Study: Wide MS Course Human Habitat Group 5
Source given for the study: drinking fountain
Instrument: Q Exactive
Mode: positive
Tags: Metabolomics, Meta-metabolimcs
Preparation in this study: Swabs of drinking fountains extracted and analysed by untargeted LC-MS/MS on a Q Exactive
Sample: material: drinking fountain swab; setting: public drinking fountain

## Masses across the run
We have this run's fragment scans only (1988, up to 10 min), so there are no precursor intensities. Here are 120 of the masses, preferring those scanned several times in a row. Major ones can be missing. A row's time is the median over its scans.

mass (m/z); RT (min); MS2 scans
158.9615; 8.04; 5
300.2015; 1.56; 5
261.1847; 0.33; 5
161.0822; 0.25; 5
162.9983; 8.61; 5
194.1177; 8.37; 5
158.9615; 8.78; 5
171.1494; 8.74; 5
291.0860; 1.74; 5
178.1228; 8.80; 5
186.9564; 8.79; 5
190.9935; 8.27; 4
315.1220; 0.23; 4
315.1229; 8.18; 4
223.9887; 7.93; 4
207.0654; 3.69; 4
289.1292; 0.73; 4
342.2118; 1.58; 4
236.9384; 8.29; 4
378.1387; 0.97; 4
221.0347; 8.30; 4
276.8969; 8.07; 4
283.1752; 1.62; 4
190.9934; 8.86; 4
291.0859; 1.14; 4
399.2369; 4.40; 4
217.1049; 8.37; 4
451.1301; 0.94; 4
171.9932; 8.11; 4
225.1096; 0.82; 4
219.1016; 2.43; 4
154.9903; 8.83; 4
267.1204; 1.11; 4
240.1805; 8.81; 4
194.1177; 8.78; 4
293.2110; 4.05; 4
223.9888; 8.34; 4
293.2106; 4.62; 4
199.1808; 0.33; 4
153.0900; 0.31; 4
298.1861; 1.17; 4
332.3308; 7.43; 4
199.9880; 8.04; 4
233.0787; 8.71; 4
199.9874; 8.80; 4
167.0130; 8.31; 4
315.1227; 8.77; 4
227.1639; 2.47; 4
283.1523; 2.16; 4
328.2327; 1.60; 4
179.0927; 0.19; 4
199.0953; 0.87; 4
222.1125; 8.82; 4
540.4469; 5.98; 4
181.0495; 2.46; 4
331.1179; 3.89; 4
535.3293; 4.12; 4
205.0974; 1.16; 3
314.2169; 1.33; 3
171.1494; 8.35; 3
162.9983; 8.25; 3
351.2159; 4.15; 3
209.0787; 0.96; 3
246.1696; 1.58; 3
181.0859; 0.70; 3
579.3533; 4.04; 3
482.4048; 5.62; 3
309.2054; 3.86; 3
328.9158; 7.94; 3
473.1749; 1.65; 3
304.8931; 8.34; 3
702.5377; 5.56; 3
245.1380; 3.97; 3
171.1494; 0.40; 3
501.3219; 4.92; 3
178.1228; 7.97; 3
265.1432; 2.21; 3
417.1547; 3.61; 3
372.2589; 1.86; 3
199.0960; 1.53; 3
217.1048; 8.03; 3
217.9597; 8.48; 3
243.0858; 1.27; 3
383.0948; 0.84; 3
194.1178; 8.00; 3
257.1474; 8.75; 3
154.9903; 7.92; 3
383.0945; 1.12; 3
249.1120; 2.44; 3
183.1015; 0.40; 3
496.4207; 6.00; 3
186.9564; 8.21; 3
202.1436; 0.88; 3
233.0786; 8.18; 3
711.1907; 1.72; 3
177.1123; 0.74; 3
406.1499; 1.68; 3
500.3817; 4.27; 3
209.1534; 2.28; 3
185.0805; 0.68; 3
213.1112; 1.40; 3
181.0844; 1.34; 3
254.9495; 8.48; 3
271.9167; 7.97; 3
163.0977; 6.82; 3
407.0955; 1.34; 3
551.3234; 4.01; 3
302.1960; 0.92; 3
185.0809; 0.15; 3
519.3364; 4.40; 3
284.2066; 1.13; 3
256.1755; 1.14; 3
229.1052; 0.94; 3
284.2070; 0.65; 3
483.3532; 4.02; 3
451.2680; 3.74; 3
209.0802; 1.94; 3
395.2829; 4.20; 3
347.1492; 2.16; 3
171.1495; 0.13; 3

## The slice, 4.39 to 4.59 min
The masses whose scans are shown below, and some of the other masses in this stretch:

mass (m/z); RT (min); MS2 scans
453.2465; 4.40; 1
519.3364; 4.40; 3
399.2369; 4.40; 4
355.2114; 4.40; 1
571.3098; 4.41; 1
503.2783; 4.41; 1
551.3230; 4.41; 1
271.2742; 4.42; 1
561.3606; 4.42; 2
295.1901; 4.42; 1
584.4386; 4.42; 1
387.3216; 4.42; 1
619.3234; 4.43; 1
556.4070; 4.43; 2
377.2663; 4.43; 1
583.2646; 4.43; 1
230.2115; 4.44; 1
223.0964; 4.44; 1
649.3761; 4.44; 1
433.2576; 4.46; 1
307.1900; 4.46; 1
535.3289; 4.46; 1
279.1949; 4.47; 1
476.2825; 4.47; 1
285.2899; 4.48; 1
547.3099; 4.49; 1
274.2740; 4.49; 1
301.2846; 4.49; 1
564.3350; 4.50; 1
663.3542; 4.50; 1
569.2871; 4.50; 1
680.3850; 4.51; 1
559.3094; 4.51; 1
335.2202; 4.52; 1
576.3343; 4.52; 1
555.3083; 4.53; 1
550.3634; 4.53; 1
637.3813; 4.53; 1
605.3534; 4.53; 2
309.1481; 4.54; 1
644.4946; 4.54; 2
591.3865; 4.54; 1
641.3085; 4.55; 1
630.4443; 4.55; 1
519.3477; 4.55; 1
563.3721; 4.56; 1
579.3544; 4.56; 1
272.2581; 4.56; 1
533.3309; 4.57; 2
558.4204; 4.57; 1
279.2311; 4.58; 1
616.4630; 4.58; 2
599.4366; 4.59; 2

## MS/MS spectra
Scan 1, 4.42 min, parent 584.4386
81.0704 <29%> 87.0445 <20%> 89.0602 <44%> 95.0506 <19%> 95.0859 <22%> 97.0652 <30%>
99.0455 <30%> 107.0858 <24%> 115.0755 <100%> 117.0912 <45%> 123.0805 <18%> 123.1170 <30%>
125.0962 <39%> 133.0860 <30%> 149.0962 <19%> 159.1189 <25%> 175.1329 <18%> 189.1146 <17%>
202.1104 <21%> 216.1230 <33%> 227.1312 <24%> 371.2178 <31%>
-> Fragments with one fitting formula: 149.0962 C10H13O+, 125.0962 C8H13O+, 123.1170 C9H15+, 123.0805 C8H11O+, 117.0912 C6H13O2+, 115.0755 C6H11O2+, 107.0858 C8H11+, 97.0652 C6H9O+, 95.0859 C7H11+, 89.0602 C4H9O2+, 87.0445 C4H7O2+, 81.0704 C6H9+. Possible markers: 89.0602 (polyethylene glycol unit). No formula scored well. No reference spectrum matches.

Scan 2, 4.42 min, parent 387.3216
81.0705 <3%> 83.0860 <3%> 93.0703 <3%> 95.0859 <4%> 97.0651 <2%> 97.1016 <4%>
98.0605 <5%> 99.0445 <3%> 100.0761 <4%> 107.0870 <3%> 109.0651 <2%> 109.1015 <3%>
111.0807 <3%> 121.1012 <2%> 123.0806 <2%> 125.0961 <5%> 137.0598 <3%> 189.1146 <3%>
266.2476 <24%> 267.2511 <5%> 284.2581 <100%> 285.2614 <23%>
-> C21H43N2O4+; most likely C21H42N2O4 as [M+H]+. No structure assigned. (p = 0.80). Class: Carboxylic acids and derivatives.
Peak formulas, by exact mass: 284.2581: C17H34NO2+ (loss of C4H9NO2); 266.2476: C17H32NO+ (loss of C4H11NO3); 125.0961: C8H13O+; 98.0605: C5H8NO+
Ranked candidates for C21H42N2O4 [M+H]+: CCCCCCCCCCCC(O)CC(=O)NCCC[N+](C)(C)CC(=O)[O-] (in silico) (0.07); C[N+](C)(CCCNC(=O)CCCCCCCCCCCCCO)CC(=O)[O-] (in silico) (0.03); not listed (0.90)

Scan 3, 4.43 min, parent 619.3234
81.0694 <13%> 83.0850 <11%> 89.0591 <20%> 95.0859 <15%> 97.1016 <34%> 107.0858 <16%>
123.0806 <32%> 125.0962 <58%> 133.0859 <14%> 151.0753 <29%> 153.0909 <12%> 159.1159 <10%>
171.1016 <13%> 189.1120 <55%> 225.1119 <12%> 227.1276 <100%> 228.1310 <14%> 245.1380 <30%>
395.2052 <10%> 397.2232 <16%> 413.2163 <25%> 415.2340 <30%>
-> Fragments with one fitting formula: 125.0962 C8H13O+, 123.0806 C8H11O+, 107.0858 C8H11+, 97.1016 C7H13+, 95.0859 C7H11+, 89.0591 C4H9O2+, 83.0850 C6H11+, 81.0694 C6H9+. Possible markers: 89.0591 (polyethylene glycol unit). Formula candidates: C37H47O8+ 0.09; C35H48NaO8+ 0.09. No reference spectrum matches.

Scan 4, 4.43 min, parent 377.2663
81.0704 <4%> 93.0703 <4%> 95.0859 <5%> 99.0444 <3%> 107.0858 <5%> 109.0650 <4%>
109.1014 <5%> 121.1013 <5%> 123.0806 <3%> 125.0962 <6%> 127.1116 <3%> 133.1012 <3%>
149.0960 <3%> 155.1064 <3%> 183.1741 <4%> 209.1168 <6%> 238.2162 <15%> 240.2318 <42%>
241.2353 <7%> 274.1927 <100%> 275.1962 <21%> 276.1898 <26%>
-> C23H37O4+; most likely C23H36O4 as [M+H]+. No structure assigned.

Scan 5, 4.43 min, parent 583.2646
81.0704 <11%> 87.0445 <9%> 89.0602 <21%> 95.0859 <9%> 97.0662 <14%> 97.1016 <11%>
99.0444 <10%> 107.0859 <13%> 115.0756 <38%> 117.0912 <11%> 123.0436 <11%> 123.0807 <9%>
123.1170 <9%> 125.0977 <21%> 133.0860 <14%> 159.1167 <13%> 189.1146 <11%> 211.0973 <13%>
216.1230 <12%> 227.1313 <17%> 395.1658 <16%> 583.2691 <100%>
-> Fragments with one fitting formula: 159.1167 C12H15+, 123.1170 C9H15+, 123.0807 C8H11O+, 117.0912 C6H13O2+, 115.0756 C6H11O2+, 107.0859 C8H11+, 99.0444 C5H7O2+, 97.1016 C7H13+, 95.0859 C7H11+, 89.0602 C4H9O2+, 87.0445 C4H7O2+, 81.0704 C6H9+. Possible markers: 89.0602 (polyethylene glycol unit). No formula scored well. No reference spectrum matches.

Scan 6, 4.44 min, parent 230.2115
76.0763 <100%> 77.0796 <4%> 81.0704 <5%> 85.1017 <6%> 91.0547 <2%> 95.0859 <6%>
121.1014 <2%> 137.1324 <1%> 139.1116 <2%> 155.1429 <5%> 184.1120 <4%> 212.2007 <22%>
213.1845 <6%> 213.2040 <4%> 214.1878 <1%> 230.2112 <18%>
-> Tentatively N-(2-hydroxypropyl)decanamide, CCCCCCCCCC(=O)NCC(C)O (C13H27NO2, [M+H]+). (p = 0.52).
Peak formulas, by exact mass: 230.2112: C13H28NO2+ precursor; 213.1845: C13H25O2+ (loss of NH3); 212.2007: C13H26NO+ (loss of H2O); 155.1429: C10H19O+ (loss of C3H9NO); 95.0859: C7H11+; 85.1017: C6H13+ (loss of C7H15NO2); 81.0704: C6H9+; 76.0763: C3H10NO+ (loss of C10H18O)
Ranked candidates for C13H27NO2 [M+H]+: N-(2-hydroxypropyl)decanamide, CCCCCCCCCC(=O)NCC(C)O (0.52); not listed (0.48)

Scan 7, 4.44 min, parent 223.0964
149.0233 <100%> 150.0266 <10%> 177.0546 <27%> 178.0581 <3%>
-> Likely Diethyl phthalate, CCOC(=O)c1ccccc1C(=O)OCC (C12H14O4, [M+H]+). (p = 0.86).
Peak formulas, by exact mass: 177.0546: C10H9O3+ (loss of C2H6O); 149.0233: C8H5O3+ (loss of C4H10O)
Ranked candidates for C12H14O4 [M+H]+: Diethyl phthalate, CCOC(=O)c1ccccc1C(=O)OCC (0.86); not listed (0.14)

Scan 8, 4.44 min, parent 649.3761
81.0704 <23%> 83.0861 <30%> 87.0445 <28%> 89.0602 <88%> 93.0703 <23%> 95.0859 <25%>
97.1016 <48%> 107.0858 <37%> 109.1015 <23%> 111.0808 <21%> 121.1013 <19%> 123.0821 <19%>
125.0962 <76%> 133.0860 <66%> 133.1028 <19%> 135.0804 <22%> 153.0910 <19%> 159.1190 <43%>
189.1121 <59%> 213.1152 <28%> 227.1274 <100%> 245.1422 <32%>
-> Fragments with one fitting formula: 125.0962 C8H13O+, 121.1013 C9H13+, 111.0808 C7H11O+, 109.1015 C8H13+, 107.0858 C8H11+, 97.1016 C7H13+, 95.0859 C7H11+, 93.0703 C7H9+, 89.0602 C4H9O2+, 87.0445 C4H7O2+, 83.0861 C6H11+, 81.0704 C6H9+. Possible markers: 89.0602 (polyethylene glycol unit). No formula scored well. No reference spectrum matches.

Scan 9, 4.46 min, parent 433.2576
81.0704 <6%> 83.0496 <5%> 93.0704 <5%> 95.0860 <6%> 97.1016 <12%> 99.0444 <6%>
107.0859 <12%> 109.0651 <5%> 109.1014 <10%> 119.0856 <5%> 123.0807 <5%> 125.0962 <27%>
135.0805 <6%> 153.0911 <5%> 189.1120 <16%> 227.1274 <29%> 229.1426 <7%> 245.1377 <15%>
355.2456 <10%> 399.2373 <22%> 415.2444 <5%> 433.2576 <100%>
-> Fragments with one fitting formula: 135.0805 C9H11O+, 125.0962 C8H13O+, 123.0807 C8H11O+, 119.0856 C9H11+, 109.1014 C8H13+, 109.0651 C7H9O+, 107.0859 C8H11+, 99.0444 C5H7O2+, 97.1016 C7H13+, 95.0860 C7H11+, 93.0704 C7H9+, 83.0496 C5H7O+, 81.0704 C6H9+. No formula scored well. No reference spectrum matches.

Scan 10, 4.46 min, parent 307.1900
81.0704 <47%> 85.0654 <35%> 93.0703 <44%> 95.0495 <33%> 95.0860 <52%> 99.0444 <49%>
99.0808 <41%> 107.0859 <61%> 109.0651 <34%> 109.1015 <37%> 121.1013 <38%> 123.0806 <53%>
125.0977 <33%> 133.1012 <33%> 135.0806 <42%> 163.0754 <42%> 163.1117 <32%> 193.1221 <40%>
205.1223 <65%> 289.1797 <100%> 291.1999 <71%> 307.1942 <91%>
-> Losses from the precursor: H2O to 289.1797. Fragments with one fitting formula: 135.0806 C9H11O+, 123.0806 C8H11O+, 121.1013 C9H13+, 109.1015 C8H13+, 109.0651 C7H9O+, 107.0859 C8H11+, 99.0808 C6H11O+, 99.0444 C5H7O2+, 95.0860 C7H11+, 95.0495 C6H7O+, 93.0703 C7H9+, 85.0654 C5H9O+, 81.0704 C6H9+. No formula scored well. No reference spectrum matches.

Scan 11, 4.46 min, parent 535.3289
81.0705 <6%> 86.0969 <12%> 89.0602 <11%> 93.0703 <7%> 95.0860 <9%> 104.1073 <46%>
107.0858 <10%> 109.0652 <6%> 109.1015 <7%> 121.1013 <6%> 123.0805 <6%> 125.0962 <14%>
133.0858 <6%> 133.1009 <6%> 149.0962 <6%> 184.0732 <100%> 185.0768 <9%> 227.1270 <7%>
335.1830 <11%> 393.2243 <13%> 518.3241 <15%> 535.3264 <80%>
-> Fragments with one fitting formula: 149.0962 C10H13O+, 125.0962 C8H13O+, 123.0805 C8H11O+, 121.1013 C9H13+, 109.1015 C8H13+, 109.0652 C7H9O+, 107.0858 C8H11+, 104.1073 C5H14NO+, 95.0860 C7H11+, 93.0703 C7H9+, 89.0602 C4H9O2+, 86.0969 C5H12N+, 81.0705 C6H9+. Possible markers: 104.1073 (choline). No formula scored well. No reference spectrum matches.

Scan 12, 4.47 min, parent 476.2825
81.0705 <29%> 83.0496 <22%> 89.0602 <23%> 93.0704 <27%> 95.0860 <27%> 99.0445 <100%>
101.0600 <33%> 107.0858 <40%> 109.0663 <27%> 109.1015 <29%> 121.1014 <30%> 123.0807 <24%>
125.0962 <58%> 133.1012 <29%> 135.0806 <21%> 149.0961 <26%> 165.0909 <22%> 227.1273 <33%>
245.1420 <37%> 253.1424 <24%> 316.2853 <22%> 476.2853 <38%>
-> Fragments with one fitting formula: 149.0961 C10H13O+, 135.0806 C9H11O+, 125.0962 C8H13O+, 123.0807 C8H11O+, 121.1014 C9H13+, 109.1015 C8H13+, 107.0858 C8H11+, 101.0600 C5H9O2+, 99.0445 C5H7O2+, 95.0860 C7H11+, 93.0704 C7H9+, 89.0602 C4H9O2+, 83.0496 C5H7O+, 81.0705 C6H9+. Possible markers: 89.0602 (polyethylene glycol unit). No formula scored well. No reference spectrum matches.

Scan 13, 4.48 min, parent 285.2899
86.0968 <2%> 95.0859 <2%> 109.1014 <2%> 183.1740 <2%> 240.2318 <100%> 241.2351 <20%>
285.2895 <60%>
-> [M+H]+ of C17H36N2O; probably N-[3-(Dimethylamino)propyl]dodecanamide, CCCCCCCCCCCC(=O)NCCCN(C)C or a near isomer. (p = 0.90). Class: Fatty Acyls.
Peak formulas, by exact mass: 285.2895: C17H37N2O+ precursor; 240.2318: C15H30NO+ (loss of C2H7N)

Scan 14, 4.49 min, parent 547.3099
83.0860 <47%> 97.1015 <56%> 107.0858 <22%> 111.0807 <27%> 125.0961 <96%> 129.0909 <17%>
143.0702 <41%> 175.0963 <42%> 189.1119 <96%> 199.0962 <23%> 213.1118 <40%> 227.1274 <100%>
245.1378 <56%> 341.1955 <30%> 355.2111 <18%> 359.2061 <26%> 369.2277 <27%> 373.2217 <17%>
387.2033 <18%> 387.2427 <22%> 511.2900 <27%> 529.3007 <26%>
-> Best ion formula, uncertain: C27H47O11+.
Peak formulas, by exact mass: 529.3007: C27H45O10+ (loss of H2O); 511.2900: C27H43O9+ (loss of 2 H2O); 387.2033: C19H31O8+ (loss of C8H16O3); 373.2217: C19H33O7+ (loss of C8H14O4); 369.2277: C20H33O6+ (loss of C7H14O5); 359.2061: C18H31O7+ (loss of C9H16O4); 355.2111: C19H31O6+ (loss of C8H16O5); 341.1955: C18H29O6+; 245.1378: C12H21O5+; 227.1274: C12H19O4+; 213.1118: C11H17O4+; 199.0962: C10H15O4+; 189.1119: C9H17O4+; 175.0963: C8H15O4+; 143.0702: C7H11O3+; 129.0909: C7H13O2+; 125.0961: C8H13O+; 111.0807: C7H11O+; 107.0858: C8H11+; 97.1015: C7H13+; 83.0860: C6H11+

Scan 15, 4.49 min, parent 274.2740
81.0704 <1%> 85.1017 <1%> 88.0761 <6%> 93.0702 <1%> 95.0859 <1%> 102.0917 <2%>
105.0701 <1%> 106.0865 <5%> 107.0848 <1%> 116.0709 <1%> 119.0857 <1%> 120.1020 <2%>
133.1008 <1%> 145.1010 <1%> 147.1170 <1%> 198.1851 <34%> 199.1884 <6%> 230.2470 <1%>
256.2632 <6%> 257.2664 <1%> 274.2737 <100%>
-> The ion is C16H36NO2+.

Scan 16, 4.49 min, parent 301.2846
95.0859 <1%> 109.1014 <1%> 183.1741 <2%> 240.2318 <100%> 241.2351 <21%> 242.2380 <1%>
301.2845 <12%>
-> [M+H]+ of C17H36N2O2; probably lauramidopropyl dimethylamine oxide, CCCCCCCCCCCC(=O)NCCC[N+](C)(C)[O-] or a near isomer. (p = 0.76). Class: Fatty Acyls.
Peak formulas, by exact mass: 301.2845: C17H37N2O2+ precursor; 240.2318: C15H30NO+ (loss of C2H7NO)

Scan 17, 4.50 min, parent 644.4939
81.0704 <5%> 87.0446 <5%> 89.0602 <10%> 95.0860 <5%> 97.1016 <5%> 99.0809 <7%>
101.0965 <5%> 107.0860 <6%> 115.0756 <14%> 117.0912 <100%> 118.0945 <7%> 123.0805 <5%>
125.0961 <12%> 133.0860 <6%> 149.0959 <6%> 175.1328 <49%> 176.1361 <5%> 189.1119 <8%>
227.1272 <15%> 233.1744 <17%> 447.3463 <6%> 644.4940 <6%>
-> Fragments with one fitting formula: 125.0961 C8H13O+, 123.0805 C8H11O+, 117.0912 C6H13O2+, 115.0756 C6H11O2+, 107.0860 C8H11+, 101.0965 C6H13O+, 99.0809 C6H11O+, 97.1016 C7H13+, 95.0860 C7H11+, 89.0602 C4H9O2+. No formula scored well. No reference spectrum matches.

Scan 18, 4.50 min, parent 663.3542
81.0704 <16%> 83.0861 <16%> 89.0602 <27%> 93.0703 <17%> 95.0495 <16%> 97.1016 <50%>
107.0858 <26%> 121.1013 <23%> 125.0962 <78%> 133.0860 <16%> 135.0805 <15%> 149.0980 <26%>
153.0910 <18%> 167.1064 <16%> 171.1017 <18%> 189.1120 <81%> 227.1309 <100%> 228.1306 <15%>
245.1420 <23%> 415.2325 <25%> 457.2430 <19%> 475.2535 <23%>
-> Best ion formula, uncertain: C32H55O14+. This scan alone may not settle the call. (p = 0.60).
Peak formulas, by exact mass: 475.2535: C23H39O10+ (loss of C9H16O4); 457.2430: C23H37O9+; 415.2325: C21H35O8+; 189.1120: C9H17O4+; 171.1017: C9H15O3+; 167.1064: C10H15O2+; 153.0910: C9H13O2+; 135.0805: C9H11O+; 125.0962: C8H13O+; 121.1013: C9H13+; 107.0858: C8H11+; 97.1016: C7H13+; 95.0495: C6H7O+; 93.0703: C7H9+; 89.0602: C4H9O2+; 83.0861: C6H11+; 81.0704: C6H9+

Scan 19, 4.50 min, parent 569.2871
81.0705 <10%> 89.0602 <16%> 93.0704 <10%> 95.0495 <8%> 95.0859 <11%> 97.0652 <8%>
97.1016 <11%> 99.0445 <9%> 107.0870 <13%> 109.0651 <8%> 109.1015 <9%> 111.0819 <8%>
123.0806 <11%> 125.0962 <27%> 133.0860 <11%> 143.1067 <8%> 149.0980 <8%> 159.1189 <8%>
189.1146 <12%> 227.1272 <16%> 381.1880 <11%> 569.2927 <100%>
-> Fragments with one fitting formula: 143.1067 C8H15O2+, 125.0962 C8H13O+, 123.0806 C8H11O+, 109.1015 C8H13+, 109.0651 C7H9O+, 99.0445 C5H7O2+, 97.1016 C7H13+, 97.0652 C6H9O+, 95.0859 C7H11+, 95.0495 C6H7O+, 93.0704 C7H9+, 89.0602 C4H9O2+, 81.0705 C6H9+. Possible markers: 89.0602 (polyethylene glycol unit). No formula scored well. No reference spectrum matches.

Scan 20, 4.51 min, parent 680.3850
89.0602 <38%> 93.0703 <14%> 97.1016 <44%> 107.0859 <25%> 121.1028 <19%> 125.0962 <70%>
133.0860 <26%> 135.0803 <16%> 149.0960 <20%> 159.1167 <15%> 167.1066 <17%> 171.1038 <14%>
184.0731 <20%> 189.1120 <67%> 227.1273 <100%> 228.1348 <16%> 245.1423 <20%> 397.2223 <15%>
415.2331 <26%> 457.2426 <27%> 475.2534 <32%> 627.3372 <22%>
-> Best ion formula, uncertain: C32H58NO14+.
Peak formulas, by exact mass: 627.3372: C32H51O12+ (loss of 2 H2O + NH3); 475.2534: C23H39O10+; 457.2426: C23H37O9+; 415.2331: C21H35O8+; 397.2223: C21H33O7+; 245.1423: C15H19NO2+•; 227.1273: C12H19O4+; 189.1120: C9H17O4+; 171.1038: C12H13N+•; 167.1066: C10H15O2+; 159.1167: C12H15+; 149.0960: C10H13O+; 135.0803: C9H11O+; 125.0962: C8H13O+; 107.0859: C8H11+; 97.1016: C7H13+; 93.0703: C7H9+; 89.0602: C4H9O2+

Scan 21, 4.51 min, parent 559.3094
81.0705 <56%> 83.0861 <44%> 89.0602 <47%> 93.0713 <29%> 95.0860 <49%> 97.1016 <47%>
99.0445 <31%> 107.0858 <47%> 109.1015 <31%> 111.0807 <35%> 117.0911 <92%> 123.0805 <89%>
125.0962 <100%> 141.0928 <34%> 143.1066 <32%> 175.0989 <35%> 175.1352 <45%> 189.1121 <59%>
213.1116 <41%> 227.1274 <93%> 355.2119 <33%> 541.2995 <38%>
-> Losses from the precursor: H2O to 541.2995. Fragments with one fitting formula: 125.0962 C8H13O+, 123.0805 C8H11O+, 117.0911 C6H13O2+, 111.0807 C7H11O+, 109.1015 C8H13+, 107.0858 C8H11+, 99.0445 C5H7O2+, 97.1016 C7H13+, 95.0860 C7H11+, 89.0602 C4H9O2+, 83.0861 C6H11+, 81.0705 C6H9+. Possible markers: 89.0602 (polyethylene glycol unit). No formula scored well. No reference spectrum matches.

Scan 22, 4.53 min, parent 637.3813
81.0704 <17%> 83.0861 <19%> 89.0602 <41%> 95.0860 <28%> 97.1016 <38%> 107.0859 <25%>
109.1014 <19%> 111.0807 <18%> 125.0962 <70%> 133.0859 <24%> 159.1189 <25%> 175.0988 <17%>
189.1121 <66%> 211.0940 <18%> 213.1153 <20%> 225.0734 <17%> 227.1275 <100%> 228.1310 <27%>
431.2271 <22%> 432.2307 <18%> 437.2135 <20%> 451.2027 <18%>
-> Fragments with one fitting formula: 125.0962 C8H13O+, 111.0807 C7H11O+, 109.1014 C8H13+, 107.0859 C8H11+, 97.1016 C7H13+, 95.0860 C7H11+, 89.0602 C4H9O2+, 83.0861 C6H11+, 81.0704 C6H9+. Possible markers: 89.0602 (polyethylene glycol unit). No formula scored well. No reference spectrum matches.

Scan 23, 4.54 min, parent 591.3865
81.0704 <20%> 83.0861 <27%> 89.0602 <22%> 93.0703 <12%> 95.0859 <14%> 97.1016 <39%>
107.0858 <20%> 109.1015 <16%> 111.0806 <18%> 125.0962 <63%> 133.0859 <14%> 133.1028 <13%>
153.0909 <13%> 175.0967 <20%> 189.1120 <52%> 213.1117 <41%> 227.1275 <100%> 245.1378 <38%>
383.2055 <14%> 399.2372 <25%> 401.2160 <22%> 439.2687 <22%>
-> Best ion formula, uncertain: C34H55O8+. (p = 0.59).
Peak formulas, by exact mass: 439.2687: C24H39O7+ (loss of C10H16O); 401.2160: C20H33O8+ (loss of C14H22); 399.2372: C21H35O7+ (loss of C13H20O); 383.2055: C20H31O7+; 245.1378: C12H21O5+; 227.1275: C12H19O4+; 213.1117: C11H17O4+; 189.1120: C9H17O4+; 175.0967: C8H15O4+; 153.0909: C9H13O2+; 125.0962: C8H13O+; 111.0806: C7H11O+; 109.1015: C8H13+; 107.0858: C8H11+; 97.1016: C7H13+; 95.0859: C7H11+; 93.0703: C7H9+; 83.0861: C6H11+; 81.0704: C6H9+

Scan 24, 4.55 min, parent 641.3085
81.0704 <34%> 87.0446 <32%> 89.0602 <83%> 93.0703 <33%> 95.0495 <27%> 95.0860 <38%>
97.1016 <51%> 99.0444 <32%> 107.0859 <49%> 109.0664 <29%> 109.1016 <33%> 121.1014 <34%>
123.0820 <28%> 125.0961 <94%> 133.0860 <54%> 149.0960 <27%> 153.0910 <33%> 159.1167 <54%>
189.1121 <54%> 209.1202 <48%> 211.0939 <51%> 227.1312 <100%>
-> Fragments with one fitting formula: 159.1167 C12H15+, 125.0961 C8H13O+, 121.1014 C9H13+, 109.1016 C8H13+, 107.0859 C8H11+, 99.0444 C5H7O2+, 97.1016 C7H13+, 95.0860 C7H11+, 95.0495 C6H7O+, 93.0703 C7H9+, 89.0602 C4H9O2+, 87.0446 C4H7O2+, 81.0704 C6H9+. Possible markers: 89.0602 (polyethylene glycol unit). No formula scored well. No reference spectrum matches.

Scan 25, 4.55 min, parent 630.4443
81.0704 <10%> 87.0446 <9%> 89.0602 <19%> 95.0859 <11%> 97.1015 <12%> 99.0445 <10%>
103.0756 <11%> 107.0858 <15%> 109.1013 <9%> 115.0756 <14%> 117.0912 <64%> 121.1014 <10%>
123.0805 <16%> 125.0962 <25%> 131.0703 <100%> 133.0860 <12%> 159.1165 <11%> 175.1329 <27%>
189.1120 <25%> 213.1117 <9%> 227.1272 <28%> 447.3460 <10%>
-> Fragments with one fitting formula: 159.1165 C12H15+, 131.0703 C6H11O3+, 125.0962 C8H13O+, 123.0805 C8H11O+, 121.1014 C9H13+, 117.0912 C6H13O2+, 115.0756 C6H11O2+, 109.1013 C8H13+, 107.0858 C8H11+, 103.0756 C5H11O2+, 99.0445 C5H7O2+, 97.1015 C7H13+, 95.0859 C7H11+, 89.0602 C4H9O2+, 87.0446 C4H7O2+, 81.0704 C6H9+. Possible markers: 89.0602 (polyethylene glycol unit). No formula scored well. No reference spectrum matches.

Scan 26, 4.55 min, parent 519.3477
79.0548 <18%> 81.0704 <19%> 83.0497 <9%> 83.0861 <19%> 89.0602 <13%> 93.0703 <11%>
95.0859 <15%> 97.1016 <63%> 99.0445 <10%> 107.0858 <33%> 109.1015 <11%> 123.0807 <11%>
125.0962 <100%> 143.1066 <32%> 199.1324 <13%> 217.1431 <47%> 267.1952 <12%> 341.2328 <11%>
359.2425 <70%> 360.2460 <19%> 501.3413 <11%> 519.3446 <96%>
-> Fragments with one fitting formula: 125.0962 C8H13O+, 123.0807 C8H11O+, 109.1015 C8H13+, 107.0858 C8H11+, 99.0445 C5H7O2+, 97.1016 C7H13+, 95.0859 C7H11+, 93.0703 C7H9+, 89.0602 C4H9O2+, 83.0861 C6H11+, 83.0497 C5H7O+, 81.0704 C6H9+, 79.0548 C6H7+. No formula scored well. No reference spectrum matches.

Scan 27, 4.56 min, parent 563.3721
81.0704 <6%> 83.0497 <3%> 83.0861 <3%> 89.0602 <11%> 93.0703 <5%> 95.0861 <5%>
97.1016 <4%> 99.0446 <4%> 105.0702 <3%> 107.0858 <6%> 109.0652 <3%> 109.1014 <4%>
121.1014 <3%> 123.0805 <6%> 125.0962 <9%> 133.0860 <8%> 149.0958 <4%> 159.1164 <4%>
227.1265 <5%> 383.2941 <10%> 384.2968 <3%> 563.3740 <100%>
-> Fragments with one fitting formula: 159.1164 C12H15+, 125.0962 C8H13O+, 123.0805 C8H11O+, 121.1014 C9H13+, 109.1014 C8H13+, 109.0652 C7H9O+, 107.0858 C8H11+, 105.0702 C8H9+, 99.0446 C5H7O2+, 97.1016 C7H13+, 95.0861 C7H11+, 93.0703 C7H9+, 89.0602 C4H9O2+, 83.0861 C6H11+, 83.0497 C5H7O+, 81.0704 C6H9+. Possible markers: 89.0602 (polyethylene glycol unit). No formula scored well. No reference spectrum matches.

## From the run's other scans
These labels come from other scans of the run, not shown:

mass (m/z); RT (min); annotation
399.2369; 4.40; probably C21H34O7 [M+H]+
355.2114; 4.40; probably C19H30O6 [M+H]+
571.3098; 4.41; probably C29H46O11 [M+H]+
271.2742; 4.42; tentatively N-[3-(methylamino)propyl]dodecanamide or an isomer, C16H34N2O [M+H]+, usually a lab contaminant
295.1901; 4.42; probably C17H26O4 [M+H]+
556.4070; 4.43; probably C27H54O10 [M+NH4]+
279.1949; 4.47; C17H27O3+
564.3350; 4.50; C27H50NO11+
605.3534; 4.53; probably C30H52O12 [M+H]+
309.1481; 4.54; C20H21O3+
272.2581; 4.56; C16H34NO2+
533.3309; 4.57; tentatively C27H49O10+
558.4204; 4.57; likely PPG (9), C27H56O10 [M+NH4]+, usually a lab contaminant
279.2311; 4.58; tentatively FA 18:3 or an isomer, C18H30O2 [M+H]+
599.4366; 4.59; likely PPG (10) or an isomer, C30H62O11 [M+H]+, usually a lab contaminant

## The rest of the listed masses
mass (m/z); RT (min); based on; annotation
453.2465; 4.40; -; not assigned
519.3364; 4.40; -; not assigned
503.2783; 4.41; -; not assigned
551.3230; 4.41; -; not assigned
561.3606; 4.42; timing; probably [M+Na]+ of the molecule that gives 556.4070 (C27H54O10)
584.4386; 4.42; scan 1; not assigned
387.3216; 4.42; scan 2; probably C21H42N2O4 [M+H]+
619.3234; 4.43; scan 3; not assigned
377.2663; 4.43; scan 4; probably C23H36O4 [M+H]+
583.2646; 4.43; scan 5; not assigned
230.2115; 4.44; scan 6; tentatively N-(2-hydroxypropyl)decanamide, C13H27NO2 [M+H]+
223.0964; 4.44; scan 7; likely Diethyl phthalate, C12H14O4 [M+H]+, usually a lab contaminant
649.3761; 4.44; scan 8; not assigned
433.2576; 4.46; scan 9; not assigned
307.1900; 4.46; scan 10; not assigned
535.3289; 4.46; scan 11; not assigned
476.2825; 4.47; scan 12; not assigned
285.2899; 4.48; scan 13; likely N-[3-(Dimethylamino)propyl]dodecanamide or an isomer, C17H36N2O [M+H]+, usually a lab contaminant
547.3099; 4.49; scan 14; tentatively C27H47O11+
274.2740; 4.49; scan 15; probably C16H36NO2+
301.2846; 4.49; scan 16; likely lauramidopropyl dimethylamine oxide or an isomer, C17H36N2O2 [M+H]+, usually a lab contaminant
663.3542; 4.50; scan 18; tentatively C32H55O14+
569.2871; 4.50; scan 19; not assigned
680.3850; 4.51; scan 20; tentatively C32H58NO14+
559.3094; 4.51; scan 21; not assigned
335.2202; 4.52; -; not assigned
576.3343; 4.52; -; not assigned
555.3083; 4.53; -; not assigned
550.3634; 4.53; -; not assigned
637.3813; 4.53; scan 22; not assigned
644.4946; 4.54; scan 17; not assigned
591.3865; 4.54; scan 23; tentatively C34H55O8+
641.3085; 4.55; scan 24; not assigned
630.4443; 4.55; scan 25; not assigned
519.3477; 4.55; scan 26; not assigned
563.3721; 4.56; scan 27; not assigned
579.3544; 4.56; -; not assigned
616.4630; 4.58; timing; probably [M+NH4]+ of the molecule that gives 599.4366 (likely PPG (10) or an isomer), usually a lab contaminant

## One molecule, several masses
- At 4.43 min, 2 masses probably come from one molecule, C27H54O10: 556.4070 [M+NH4]+ and 561.3606 [M+Na]+.
- At 4.59 min, 2 masses probably come from one molecule, likely PPG (10) or an isomer (C30H62O11), usually a lab contaminant: 599.4366 [M+H]+ and 616.4630 [M+NH4]+.